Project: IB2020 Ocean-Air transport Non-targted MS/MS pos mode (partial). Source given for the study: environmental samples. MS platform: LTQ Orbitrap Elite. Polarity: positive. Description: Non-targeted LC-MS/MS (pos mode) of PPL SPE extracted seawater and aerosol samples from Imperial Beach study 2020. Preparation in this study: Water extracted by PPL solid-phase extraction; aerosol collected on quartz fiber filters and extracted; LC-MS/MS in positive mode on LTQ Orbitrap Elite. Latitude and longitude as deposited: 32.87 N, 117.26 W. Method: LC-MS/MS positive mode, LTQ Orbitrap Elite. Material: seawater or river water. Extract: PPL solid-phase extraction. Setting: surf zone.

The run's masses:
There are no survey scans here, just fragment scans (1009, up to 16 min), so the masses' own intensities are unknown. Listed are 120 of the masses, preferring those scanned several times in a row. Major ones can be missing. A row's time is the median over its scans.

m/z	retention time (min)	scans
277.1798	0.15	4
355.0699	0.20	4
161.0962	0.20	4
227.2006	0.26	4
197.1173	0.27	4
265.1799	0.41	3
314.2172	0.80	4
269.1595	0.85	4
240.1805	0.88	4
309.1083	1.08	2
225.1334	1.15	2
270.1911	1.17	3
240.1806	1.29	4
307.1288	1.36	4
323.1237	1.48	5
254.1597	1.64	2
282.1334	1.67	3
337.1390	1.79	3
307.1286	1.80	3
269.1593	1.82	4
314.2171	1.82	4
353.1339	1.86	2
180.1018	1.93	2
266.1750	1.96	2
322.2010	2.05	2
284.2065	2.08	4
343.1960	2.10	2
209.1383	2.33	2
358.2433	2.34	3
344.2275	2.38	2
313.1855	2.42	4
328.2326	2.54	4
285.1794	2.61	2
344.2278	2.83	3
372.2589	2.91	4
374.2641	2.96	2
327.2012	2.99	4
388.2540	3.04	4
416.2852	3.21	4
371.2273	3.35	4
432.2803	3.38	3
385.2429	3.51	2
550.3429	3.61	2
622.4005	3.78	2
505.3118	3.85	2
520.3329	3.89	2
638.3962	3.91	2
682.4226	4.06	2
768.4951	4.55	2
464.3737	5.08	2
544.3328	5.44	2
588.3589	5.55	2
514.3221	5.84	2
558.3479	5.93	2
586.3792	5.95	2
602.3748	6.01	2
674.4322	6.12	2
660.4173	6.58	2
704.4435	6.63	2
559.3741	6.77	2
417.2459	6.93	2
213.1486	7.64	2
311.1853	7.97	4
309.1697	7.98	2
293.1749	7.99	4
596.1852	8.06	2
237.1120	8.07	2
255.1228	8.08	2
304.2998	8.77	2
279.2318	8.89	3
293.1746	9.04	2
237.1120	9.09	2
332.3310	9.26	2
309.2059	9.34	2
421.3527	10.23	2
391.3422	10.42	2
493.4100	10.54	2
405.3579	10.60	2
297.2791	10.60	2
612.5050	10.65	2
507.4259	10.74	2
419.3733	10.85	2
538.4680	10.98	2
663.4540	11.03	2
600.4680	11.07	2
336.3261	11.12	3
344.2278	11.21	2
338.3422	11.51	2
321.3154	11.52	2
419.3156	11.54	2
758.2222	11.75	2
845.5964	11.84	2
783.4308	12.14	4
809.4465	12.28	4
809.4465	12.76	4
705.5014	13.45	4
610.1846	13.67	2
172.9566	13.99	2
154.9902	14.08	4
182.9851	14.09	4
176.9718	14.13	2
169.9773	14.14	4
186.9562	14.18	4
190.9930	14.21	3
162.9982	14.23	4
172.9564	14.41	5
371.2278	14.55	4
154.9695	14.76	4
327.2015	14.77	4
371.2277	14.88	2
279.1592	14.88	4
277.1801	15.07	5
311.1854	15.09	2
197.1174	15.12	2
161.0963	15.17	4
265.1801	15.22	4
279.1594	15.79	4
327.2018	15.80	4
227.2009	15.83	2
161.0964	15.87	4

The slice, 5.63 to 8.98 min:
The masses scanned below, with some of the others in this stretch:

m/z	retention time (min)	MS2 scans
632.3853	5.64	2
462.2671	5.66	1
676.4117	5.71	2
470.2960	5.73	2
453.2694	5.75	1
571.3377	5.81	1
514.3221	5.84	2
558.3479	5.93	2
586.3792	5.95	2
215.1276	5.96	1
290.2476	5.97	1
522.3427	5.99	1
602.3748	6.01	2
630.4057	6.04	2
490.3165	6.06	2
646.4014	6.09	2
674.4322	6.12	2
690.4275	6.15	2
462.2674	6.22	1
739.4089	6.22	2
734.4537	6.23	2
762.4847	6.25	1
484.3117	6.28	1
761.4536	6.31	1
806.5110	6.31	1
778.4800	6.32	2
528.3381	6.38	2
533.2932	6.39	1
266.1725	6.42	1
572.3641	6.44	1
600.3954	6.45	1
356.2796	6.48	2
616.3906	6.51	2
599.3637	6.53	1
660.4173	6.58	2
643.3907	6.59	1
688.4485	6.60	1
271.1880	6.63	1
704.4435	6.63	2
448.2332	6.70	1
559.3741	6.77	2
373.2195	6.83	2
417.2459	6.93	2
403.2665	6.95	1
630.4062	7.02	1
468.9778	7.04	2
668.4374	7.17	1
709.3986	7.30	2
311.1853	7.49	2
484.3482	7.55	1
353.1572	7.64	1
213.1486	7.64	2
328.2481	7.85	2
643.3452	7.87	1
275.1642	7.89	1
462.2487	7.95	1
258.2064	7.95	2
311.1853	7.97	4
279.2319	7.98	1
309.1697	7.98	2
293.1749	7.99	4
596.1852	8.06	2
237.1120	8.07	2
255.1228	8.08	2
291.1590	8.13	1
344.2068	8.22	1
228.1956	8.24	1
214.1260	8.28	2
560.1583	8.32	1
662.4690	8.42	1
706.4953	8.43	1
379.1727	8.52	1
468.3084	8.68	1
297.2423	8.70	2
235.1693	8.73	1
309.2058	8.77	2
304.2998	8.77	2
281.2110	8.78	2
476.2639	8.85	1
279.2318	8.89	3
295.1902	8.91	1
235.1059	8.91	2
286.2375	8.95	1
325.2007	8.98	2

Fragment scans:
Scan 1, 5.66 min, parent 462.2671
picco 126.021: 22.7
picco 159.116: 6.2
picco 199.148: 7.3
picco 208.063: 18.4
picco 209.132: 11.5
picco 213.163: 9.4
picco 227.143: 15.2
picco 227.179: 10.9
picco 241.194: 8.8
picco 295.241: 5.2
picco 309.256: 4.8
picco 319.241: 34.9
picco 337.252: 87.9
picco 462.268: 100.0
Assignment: Ion formula probably C26H40NO4S+.
Annotated peaks:
- 126.021: C2H8NO3S+
- 159.116: C12H15+
- 199.148: C15H19+
- 208.063: C7H14NO4S+
- 209.132: C16H17+
- 213.163: C16H21+
- 227.143: C16H19O+
- 227.179: C17H23+
- 241.194: C18H25+
- 295.241: C22H31+
- 309.256: C23H33+
- 319.241: C24H31+
- 337.252: C24H33O+
- 462.268: C26H40NO4S+ precursor

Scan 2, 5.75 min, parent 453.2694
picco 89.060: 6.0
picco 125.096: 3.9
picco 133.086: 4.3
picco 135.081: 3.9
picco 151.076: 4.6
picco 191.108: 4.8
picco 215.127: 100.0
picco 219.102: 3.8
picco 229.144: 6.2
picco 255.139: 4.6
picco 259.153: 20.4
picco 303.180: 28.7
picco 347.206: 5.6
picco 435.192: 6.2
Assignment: Ion C21H41O10+, likely [M+H]+ of C21H40O10; structure open.
Ranked candidates for C21H40O10 [M+H]+:
- O=C(CCCCCCCC(=O)OCCOCCOCCO)OCCOCCOCCO (in silico) 0.09
- O=C(O)CCCCCCCC(=O)OCCOCCOCCOCCOCCOCCO (in silico) 0.04
- none of these 0.87
Annotated peaks:
- 89.060: C4H9O2+
- 215.127: C11H19O4+
- 259.153: C13H23O5+
- 303.180: C15H27O6+
- 347.206: C17H31O7+

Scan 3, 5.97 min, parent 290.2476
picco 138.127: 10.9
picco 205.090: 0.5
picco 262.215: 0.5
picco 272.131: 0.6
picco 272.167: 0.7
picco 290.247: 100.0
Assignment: Ion formula C19H32NO+; adduct and structure open.
Annotated peaks:
- 138.127: C9H16N+
- 262.215: C17H28NO+
- 290.247: C19H32NO+ precursor

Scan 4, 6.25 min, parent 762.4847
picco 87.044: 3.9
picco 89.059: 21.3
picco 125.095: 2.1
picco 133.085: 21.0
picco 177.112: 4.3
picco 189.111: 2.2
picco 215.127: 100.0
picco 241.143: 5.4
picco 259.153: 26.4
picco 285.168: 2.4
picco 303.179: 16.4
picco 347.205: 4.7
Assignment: Ion C35H72NO16+, likely [M+NH4]+ of C35H68O16; structure open.
Annotated peaks:
- 89.059: C4H9O2+
- 177.112: C8H17O4+
- 215.127: C11H19O4+
- 241.143: C13H21O4+
- 259.153: C13H23O5+
- 303.179: C15H27O6+
- 347.205: C17H31O7+

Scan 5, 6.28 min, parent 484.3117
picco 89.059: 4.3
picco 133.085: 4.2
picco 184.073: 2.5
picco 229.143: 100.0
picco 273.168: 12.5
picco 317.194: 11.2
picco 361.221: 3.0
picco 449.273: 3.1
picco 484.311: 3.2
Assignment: Ion C22H46NO10+, likely [M+NH4]+ of C22H42O10; structure open.
Ranked candidates for C22H42O10 [M+NH4]+:
- O=C(O)CCCCCCCCC(=O)OCCOCCOCCOCCOCCOCCO (in silico) 0.18
- bis[2-[2-(2-hydroxyethoxy)ethoxy]ethyl] decanedioate, O=C(CCCCCCCCC(=O)OCCOCCOCCO)OCCOCCOCCO 0.06
- none of these 0.76
Annotated peaks:
- 89.059: C4H9O2+
- 229.143: C12H21O4+
- 484.311: C22H46NO10+ precursor

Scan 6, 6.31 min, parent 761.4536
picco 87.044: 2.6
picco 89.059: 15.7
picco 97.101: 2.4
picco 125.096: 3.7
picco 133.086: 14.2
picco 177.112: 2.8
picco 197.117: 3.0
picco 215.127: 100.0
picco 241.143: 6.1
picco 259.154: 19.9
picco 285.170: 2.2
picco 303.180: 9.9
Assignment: Ion formula C35H69O17+; adduct and structure open.
Annotated peaks:
- 89.059: C4H9O2+
- 215.127: C11H19O4+
- 241.143: C13H21O4+
- 259.154: C13H23O5+
- 303.180: C15H27O6+

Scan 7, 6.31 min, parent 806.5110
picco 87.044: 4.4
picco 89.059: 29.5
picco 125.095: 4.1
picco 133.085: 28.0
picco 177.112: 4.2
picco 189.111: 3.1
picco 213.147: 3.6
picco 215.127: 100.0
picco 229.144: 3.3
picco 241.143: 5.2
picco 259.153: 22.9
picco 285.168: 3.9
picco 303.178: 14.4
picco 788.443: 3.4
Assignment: Ion formula probably C37H76NO17+.
Annotated peaks:
- 87.044: C4H7O2+
- 89.059: C4H9O2+
- 125.095: C8H13O+
- 177.112: C8H17O4+
- 215.127: C11H19O4+
- 241.143: C13H21O4+
- 259.153: C13H23O5+
- 303.178: C15H27O6+

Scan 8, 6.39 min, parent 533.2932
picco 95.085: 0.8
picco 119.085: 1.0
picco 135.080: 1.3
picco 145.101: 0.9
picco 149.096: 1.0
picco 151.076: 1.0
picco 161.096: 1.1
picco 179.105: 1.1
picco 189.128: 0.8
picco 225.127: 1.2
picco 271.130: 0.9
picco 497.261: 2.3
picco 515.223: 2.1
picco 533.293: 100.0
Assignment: Ion formula probably C24H46NaO11+. A better scan would help confirm this.
Annotated peaks:
- 95.085: C7H11+
- 119.085: C9H11+
- 135.080: C9H11O+
- 145.101: C11H13+
- 149.096: C10H13O+
- 151.076: C9H11O2+
- 161.096: C11H13O+
- 179.105: C11H15O2+
- 225.127: C16H17O+
- 533.293: C24H46NaO11+ precursor

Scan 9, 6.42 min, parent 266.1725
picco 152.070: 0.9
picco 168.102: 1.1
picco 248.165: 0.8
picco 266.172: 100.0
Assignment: Ion formula C13H25NNaO3+; adduct and structure open. This ion alone may not settle the call.

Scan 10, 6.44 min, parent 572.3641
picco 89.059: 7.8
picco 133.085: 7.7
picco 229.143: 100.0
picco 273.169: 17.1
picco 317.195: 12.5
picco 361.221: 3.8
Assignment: Tentatively O=C(CCCCCCCCC(=O)OCCOCCOCCOCCO)OCCOCCOCCOCCO (C26H50O12, [M+NH4]+).
Ranked candidates for C26H50O12 [M+NH4]+:
- O=C(CCCCCCCCC(=O)OCCOCCOCCOCCO)OCCOCCOCCOCCO 0.67
- none of these 0.33
Annotated peaks:
- 89.059: C4H9O2+
- 229.143: C12H21O4+
- 273.169: C14H25O5+

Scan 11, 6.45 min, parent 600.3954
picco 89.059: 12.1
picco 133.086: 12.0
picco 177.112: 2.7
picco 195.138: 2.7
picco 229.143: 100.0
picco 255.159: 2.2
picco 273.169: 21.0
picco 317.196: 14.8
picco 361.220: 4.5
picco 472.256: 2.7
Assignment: Ion C28H58NO12+, likely [M+NH4]+ of C28H54O12; structure open.
Annotated peaks:
- 89.059: C4H9O2+
- 229.143: C12H21O4+
- 273.169: C14H25O5+
- 317.196: C16H29O6+

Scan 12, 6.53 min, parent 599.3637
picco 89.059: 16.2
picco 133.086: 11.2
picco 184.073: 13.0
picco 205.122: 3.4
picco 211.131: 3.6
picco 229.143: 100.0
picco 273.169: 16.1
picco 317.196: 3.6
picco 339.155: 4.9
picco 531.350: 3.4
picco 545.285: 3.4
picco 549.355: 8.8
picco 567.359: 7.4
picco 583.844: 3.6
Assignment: Ion C28H55O13+, likely [M+H]+ of C28H54O13; structure open.
Ranked candidates for C28H54O13 [M+H]+:
- O=C(O)CCCCCCCCC(=O)OCCOCCOCCOCCOCCOCCOCCOCCOCCO (in silico) 0.20
- none of these 0.80
Annotated peaks:
- 89.059: C4H9O2+
- 229.143: C12H21O4+
- 273.169: C14H25O5+

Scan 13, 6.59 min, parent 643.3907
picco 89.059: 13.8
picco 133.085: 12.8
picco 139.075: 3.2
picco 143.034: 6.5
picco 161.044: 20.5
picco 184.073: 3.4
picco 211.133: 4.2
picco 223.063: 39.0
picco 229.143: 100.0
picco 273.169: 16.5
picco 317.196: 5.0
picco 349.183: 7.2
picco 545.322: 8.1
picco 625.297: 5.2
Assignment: Ion formula probably C30H59O14+.
Annotated peaks:
- 89.059: C4H9O2+
- 143.034: C6H7O4+
- 161.044: C6H9O5+
- 211.133: C12H19O3+
- 229.143: C12H21O4+
- 273.169: C14H25O5+
- 349.183: C16H29O8+

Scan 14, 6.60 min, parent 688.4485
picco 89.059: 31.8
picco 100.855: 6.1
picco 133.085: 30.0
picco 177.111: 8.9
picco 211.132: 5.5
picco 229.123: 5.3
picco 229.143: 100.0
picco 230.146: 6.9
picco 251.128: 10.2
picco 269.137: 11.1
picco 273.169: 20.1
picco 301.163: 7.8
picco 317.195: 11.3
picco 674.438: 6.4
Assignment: Ion formula probably C32H66NO14+.
Annotated peaks:
- 89.059: C4H9O2+
- 177.111: C8H17O4+
- 211.132: C12H19O3+
- 229.143: C12H21O4+
- 251.128: C14H19O4+
- 269.137: C14H21O5+
- 273.169: C14H25O5+
- 301.163: C15H25O6+
- 317.195: C16H29O6+

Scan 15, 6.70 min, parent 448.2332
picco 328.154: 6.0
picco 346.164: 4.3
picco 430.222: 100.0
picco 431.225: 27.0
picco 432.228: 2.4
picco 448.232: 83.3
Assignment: Ion C24H34NO7+, likely [M+H]+ of C24H33NO7; structure open.
Annotated peaks:
- 328.154: C19H22NO4+
- 346.164: C19H24NO5+
- 430.222: C24H32NO6+
- 448.232: C24H34NO7+ precursor

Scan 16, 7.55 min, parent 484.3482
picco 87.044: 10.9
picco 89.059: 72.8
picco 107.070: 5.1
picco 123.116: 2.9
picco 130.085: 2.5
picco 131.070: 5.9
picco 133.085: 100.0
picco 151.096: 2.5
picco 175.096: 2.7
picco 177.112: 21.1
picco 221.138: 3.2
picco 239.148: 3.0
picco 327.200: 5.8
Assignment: Ion C23H50NO9+, likely [M+NH4]+ of C23H46O9; structure open. Likely class: Carboxylic acids and derivatives.
Ranked candidates for C23H46O9 [M+NH4]+:
- CCCCCCCCOCCOCCOCCOCCOCCOCCOCC(=O)OC 0.09
- CCCCCCCCOCCOCCOCCOCCOCCOCCOCCC(=O)O 0.04
- none of these 0.87
Annotated peaks:
- 87.044: C4H7O2+
- 89.059: C4H9O2+
- 107.070: C4H11O3+
- 131.070: C6H11O3+
- 177.112: C8H17O4+
- 327.200: C14H31O8+

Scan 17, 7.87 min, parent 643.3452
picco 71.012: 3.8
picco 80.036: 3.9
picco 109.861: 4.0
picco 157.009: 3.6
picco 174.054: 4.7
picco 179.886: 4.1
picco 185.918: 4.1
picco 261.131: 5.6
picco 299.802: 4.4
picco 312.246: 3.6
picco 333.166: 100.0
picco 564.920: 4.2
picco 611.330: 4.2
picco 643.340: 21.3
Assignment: Ion formula probably C35H48N4NaO6+. This ion alone may not settle the call.
Annotated peaks:
- 174.054: C10H8NO2+
- 261.131: C11H18N4NaO2+
- 643.340: C35H48N4NaO6+ precursor

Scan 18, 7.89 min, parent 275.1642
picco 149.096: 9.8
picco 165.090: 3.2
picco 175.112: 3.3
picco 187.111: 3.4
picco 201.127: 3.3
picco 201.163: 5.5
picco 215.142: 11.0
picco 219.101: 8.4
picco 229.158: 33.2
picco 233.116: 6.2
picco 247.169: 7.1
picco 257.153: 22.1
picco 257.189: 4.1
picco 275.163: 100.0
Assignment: Level 3: related to the [M+H]+ ion of Terrecyclic Acid, C=C1C(=O)CC2C3CCC(C(=O)O)C12CC3(C)C, with +C2H2 (+26.0157 Da). (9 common, 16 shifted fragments) That gives C17H22O3 ([M+H]+). Treat the relationship as a lead only.
Annotated peaks:
- 149.096: C10H13O+
- 165.090: C10H13O2+
- 175.112: C12H15O+
- 187.111: C13H15O+
- 201.127: C14H17O+
- 201.163: C15H21+
- 215.142: C15H19O+
- 219.101: C13H15O3+
- 229.158: C16H21O+
- 247.169: C16H23O2+
- 257.153: C17H21O2+
- 275.163: C17H23O3+ precursor

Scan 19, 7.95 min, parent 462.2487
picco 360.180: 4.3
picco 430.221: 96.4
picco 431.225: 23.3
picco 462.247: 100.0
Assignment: Neutral losses: CH4O to 430.221. Ranked ion formulas (unconfirmed): C25H36NO7+ 0.44.

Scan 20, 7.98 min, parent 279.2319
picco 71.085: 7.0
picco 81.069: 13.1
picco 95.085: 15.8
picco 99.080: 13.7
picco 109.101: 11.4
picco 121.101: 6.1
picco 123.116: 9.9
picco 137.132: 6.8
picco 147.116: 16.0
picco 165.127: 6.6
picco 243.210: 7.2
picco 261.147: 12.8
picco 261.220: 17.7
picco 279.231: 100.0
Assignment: Ion formula C18H31O2+; adduct and structure open.
Annotated peaks:
- 71.085: C5H11+
- 81.069: C6H9+
- 95.085: C7H11+
- 99.080: C6H11O+
- 109.101: C8H13+
- 121.101: C9H13+
- 123.116: C9H15+
- 137.132: C10H17+
- 147.116: C11H15+
- 165.127: C11H17O+
- 243.210: C18H27+
- 261.220: C18H29O+
- 279.231: C18H31O2+ precursor

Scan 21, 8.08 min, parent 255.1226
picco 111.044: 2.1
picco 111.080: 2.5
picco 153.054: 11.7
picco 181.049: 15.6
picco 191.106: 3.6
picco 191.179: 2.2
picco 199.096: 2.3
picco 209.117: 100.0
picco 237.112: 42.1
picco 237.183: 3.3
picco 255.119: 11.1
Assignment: Ion formula C13H19O5+; adduct and structure open.
Annotated peaks:
- 153.054: C8H9O3+
- 181.049: C9H9O4+
- 209.117: C12H17O3+
- 237.112: C13H17O4+
- 255.119: C13H19O5+ precursor

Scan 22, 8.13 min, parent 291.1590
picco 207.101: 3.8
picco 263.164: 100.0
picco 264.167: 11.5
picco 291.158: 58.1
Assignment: Ion formula C17H23O4+; adduct and structure open.
Annotated peaks:
- 263.164: C16H23O3+
- 291.158: C17H23O4+ precursor

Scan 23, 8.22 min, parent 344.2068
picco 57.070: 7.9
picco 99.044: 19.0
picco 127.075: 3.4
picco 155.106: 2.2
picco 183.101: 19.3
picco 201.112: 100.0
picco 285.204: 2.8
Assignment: Ion formula C17H30NO6+; adduct and structure open.
Annotated peaks:
- 57.070: C4H9+
- 99.044: C5H7O2+
- 183.101: C10H15O3+
- 201.112: C10H17O4+

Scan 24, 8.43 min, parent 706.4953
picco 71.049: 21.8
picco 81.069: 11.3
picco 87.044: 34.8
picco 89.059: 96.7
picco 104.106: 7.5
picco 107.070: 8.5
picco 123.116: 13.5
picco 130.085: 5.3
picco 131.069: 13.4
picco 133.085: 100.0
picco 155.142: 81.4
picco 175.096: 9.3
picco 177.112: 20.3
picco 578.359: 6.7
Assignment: Ion formula probably C33H72NO14+.
Ranked candidates for C33H68O14 [M+NH4]+:
- CCCCCCCOCCOCCOCCOCCOCCOCCOCCOCCOCCOCCOCCOCCOCCO (in silico) 0.20
- none of these 0.80
Annotated peaks:
- 71.049: C4H7O+
- 81.069: C6H9+
- 87.044: C4H7O2+
- 89.059: C4H9O2+
- 107.070: C4H11O3+
- 123.116: C9H15+
- 131.069: C6H11O3+
- 155.142: C10H19O+
- 175.096: C8H15O4+
- 177.112: C8H17O4+

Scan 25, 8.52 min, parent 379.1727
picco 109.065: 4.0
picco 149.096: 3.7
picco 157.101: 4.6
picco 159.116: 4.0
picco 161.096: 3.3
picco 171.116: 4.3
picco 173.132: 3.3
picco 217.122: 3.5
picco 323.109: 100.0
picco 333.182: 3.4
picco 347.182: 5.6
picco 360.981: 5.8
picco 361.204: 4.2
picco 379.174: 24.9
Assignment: Ion formula probably C18H28NaO7+. This ion alone may not settle the call.
Annotated peaks:
- 109.065: C7H9O+
- 157.101: C12H13+
- 159.116: C12H15+
- 171.116: C13H15+
- 323.109: C14H20NaO7+
- 379.174: C18H28NaO7+ precursor

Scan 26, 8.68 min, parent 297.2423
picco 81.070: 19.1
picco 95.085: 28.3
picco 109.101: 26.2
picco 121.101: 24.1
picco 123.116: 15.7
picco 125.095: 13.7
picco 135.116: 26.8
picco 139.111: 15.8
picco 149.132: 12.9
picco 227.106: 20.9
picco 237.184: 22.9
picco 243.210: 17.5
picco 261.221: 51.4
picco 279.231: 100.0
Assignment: Ion formula C18H33O3+; adduct and structure open.
Annotated peaks:
- 81.070: C6H9+
- 95.085: C7H11+
- 109.101: C8H13+
- 121.101: C9H13+
- 123.116: C9H15+
- 125.095: C8H13O+
- 135.116: C10H15+
- 139.111: C9H15O+
- 149.132: C11H17+
- 237.184: C15H25O2+
- 243.210: C18H27+
- 261.221: C18H29O+
- 279.231: C18H31O2+

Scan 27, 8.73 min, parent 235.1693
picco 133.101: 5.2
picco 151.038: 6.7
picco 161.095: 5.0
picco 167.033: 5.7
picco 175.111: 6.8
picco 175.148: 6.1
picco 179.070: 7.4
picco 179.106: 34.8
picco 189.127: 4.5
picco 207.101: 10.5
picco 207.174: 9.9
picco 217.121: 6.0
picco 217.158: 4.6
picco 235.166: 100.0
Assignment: Ion formula C15H23O2+; adduct and structure open.
Annotated peaks:
- 161.095: C11H13O+
- 175.111: C12H15O+
- 175.148: C13H19+
- 179.106: C11H15O2+
- 189.127: C13H17O+
- 207.174: C14H23O+
- 217.158: C15H21O+
- 235.166: C15H23O2+ precursor

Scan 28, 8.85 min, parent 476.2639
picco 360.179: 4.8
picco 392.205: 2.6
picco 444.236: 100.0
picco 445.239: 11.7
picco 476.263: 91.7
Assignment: Ion formula probably C26H38NO7+.
Annotated peaks:
- 360.179: C20H26NO5+
- 444.236: C25H34NO6+
- 476.263: C26H38NO7+ precursor

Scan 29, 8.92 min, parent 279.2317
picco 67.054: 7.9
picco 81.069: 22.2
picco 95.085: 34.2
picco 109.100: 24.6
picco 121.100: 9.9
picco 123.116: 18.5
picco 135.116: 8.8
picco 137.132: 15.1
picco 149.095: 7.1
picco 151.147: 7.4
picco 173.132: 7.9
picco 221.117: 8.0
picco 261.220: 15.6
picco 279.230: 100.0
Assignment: Ion formula C18H31O2+; adduct and structure open. Likely class: Fatty Acyls.
Annotated peaks:
- 67.054: C5H7+
- 81.069: C6H9+
- 95.085: C7H11+
- 109.100: C8H13+
- 121.100: C9H13+
- 123.116: C9H15+
- 135.116: C10H15+
- 137.132: C10H17+
- 149.095: C10H13O+
- 151.147: C11H19+
- 261.220: C18H29O+
- 279.230: C18H31O2+ precursor

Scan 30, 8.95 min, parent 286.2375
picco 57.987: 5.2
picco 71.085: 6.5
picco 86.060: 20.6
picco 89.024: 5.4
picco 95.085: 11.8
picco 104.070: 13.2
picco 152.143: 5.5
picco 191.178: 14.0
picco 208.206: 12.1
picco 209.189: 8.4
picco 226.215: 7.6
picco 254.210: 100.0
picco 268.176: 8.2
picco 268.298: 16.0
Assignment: Ion formula C16H32NO3+; adduct and structure open.
Annotated peaks:
- 71.085: C5H11+
- 86.060: C4H8NO+
- 95.085: C7H11+
- 104.070: C4H10NO2+
- 152.143: C10H18N+
- 191.178: C14H23+
- 208.206: C14H26N+
- 209.189: C14H25O+
- 226.215: C14H28NO+
- 254.210: C15H28NO2+

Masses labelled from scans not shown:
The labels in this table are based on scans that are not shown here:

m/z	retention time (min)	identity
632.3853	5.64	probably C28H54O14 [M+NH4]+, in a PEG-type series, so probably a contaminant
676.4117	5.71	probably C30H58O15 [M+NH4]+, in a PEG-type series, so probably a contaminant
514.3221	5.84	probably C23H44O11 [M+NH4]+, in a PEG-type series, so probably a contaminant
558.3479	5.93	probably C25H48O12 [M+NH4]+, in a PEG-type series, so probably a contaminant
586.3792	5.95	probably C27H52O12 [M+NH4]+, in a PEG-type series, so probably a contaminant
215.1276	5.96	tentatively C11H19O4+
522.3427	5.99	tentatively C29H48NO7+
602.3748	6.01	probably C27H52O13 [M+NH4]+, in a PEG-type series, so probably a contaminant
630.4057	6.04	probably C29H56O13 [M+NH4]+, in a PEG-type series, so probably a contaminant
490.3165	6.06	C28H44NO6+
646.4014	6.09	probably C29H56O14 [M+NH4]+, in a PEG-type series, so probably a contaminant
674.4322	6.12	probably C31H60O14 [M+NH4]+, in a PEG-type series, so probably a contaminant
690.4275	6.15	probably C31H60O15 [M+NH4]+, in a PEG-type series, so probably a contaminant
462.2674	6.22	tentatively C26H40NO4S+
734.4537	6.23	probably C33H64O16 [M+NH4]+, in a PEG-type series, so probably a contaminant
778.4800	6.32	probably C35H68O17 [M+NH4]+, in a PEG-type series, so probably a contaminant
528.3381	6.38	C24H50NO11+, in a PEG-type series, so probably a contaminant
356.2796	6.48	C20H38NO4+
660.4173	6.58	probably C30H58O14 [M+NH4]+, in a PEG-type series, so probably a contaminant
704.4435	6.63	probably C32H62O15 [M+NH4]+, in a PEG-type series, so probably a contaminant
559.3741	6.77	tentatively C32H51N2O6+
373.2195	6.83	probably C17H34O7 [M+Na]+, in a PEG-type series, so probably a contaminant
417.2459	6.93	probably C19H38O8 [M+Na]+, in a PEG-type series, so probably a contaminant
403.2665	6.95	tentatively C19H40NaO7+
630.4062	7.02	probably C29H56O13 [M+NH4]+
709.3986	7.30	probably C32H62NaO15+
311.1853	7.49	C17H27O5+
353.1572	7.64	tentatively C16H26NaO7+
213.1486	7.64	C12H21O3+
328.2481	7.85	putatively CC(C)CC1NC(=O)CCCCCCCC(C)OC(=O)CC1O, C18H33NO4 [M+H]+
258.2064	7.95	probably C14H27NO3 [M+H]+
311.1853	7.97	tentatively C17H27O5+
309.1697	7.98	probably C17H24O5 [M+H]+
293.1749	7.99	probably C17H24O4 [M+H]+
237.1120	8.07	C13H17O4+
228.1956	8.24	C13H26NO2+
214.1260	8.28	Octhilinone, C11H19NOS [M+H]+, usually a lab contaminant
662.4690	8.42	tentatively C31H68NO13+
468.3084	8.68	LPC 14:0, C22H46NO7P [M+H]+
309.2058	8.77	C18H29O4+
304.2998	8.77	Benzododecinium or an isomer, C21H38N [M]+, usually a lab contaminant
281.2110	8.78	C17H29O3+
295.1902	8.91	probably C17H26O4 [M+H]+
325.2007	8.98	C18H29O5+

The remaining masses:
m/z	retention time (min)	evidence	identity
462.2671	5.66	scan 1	tentatively C26H40NO4S+
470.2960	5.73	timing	probably [M+NH4]+ of the molecule that gives 453.2694 (C21H40O10)
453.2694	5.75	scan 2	probably C21H40O10 [M+H]+
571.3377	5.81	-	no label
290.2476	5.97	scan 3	C19H32NO+
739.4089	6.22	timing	probably [M+Na]+ of the molecule that gives 734.4537 (C33H64O16), in a PEG-type series, so probably a contaminant
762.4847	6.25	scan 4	probably C35H68O16 [M+NH4]+, in a PEG-type series, so probably a contaminant
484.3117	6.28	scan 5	probably C22H42O10 [M+NH4]+, in a PEG-type series, so probably a contaminant
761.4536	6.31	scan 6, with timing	probably [M+H]+ of the molecule that gives 778.4800 (C35H68O17), in a PEG-type series, so probably a contaminant
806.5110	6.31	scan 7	tentatively C37H76NO17+, in a PEG-type series, so probably a contaminant
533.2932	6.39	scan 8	tentatively C24H46NaO11+
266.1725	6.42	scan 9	probably C13H25NNaO3+
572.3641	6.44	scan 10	tentatively O=C(CCCCCCCCC(=O)OCCOCCOCCOCCO)OCCOCCOCCOCCO, C26H50O12 [M+NH4]+, usually a lab contaminant
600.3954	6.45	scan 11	probably C28H54O12 [M+NH4]+
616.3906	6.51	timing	probably [M+NH4]+ of the molecule that gives 599.3637 (C28H54O13)
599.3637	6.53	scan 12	probably C28H54O13 [M+H]+
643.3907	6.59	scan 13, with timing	probably [M+H]+ of the molecule that gives 660.4173 (C30H58O14), in a PEG-type series, so probably a contaminant
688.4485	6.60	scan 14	tentatively C32H66NO14+
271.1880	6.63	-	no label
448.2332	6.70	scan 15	probably C24H33NO7 [M+H]+
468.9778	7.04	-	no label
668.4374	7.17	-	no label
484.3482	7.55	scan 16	probably C23H46O9 [M+NH4]+
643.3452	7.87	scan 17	tentatively C35H48N4NaO6+
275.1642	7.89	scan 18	probably C17H22O3 [M+H]+
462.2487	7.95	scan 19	no label
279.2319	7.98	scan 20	C18H31O2+
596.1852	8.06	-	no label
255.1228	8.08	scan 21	C13H19O5+
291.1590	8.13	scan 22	C17H23O4+
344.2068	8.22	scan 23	C17H30NO6+
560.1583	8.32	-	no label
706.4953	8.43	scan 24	tentatively C33H72NO14+
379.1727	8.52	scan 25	tentatively C18H28NaO7+
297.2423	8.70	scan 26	C18H33O3+
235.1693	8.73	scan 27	C15H23O2+
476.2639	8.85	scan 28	tentatively C26H38NO7+
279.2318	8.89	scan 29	C18H31O2+
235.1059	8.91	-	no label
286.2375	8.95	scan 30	C16H32NO3+

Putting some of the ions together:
- At 5.75 min, 2 masses probably come from one molecule, C21H40O10: 453.2694 [M+H]+ and 470.2960 [M+NH4]+.
- At 6.23 min, 2 masses probably come from one molecule, C33H64O16, in a PEG-type series, so probably a contaminant: 734.4537 [M+NH4]+ and 739.4089 [M+Na]+.
- At 6.32 min, 2 masses probably come from one molecule, C35H68O17, in a PEG-type series, so probably a contaminant: 778.4800 [M+NH4]+ and 761.4536 [M+H]+.
- At 6.53 min, 2 masses probably come from one molecule, C28H54O13: 599.3637 [M+H]+ and 616.3906 [M+NH4]+.
- At 6.58 min, 2 masses probably come from one molecule, C30H58O14, in a PEG-type series, so probably a contaminant: 660.4173 [M+NH4]+ and 643.3907 [M+H]+.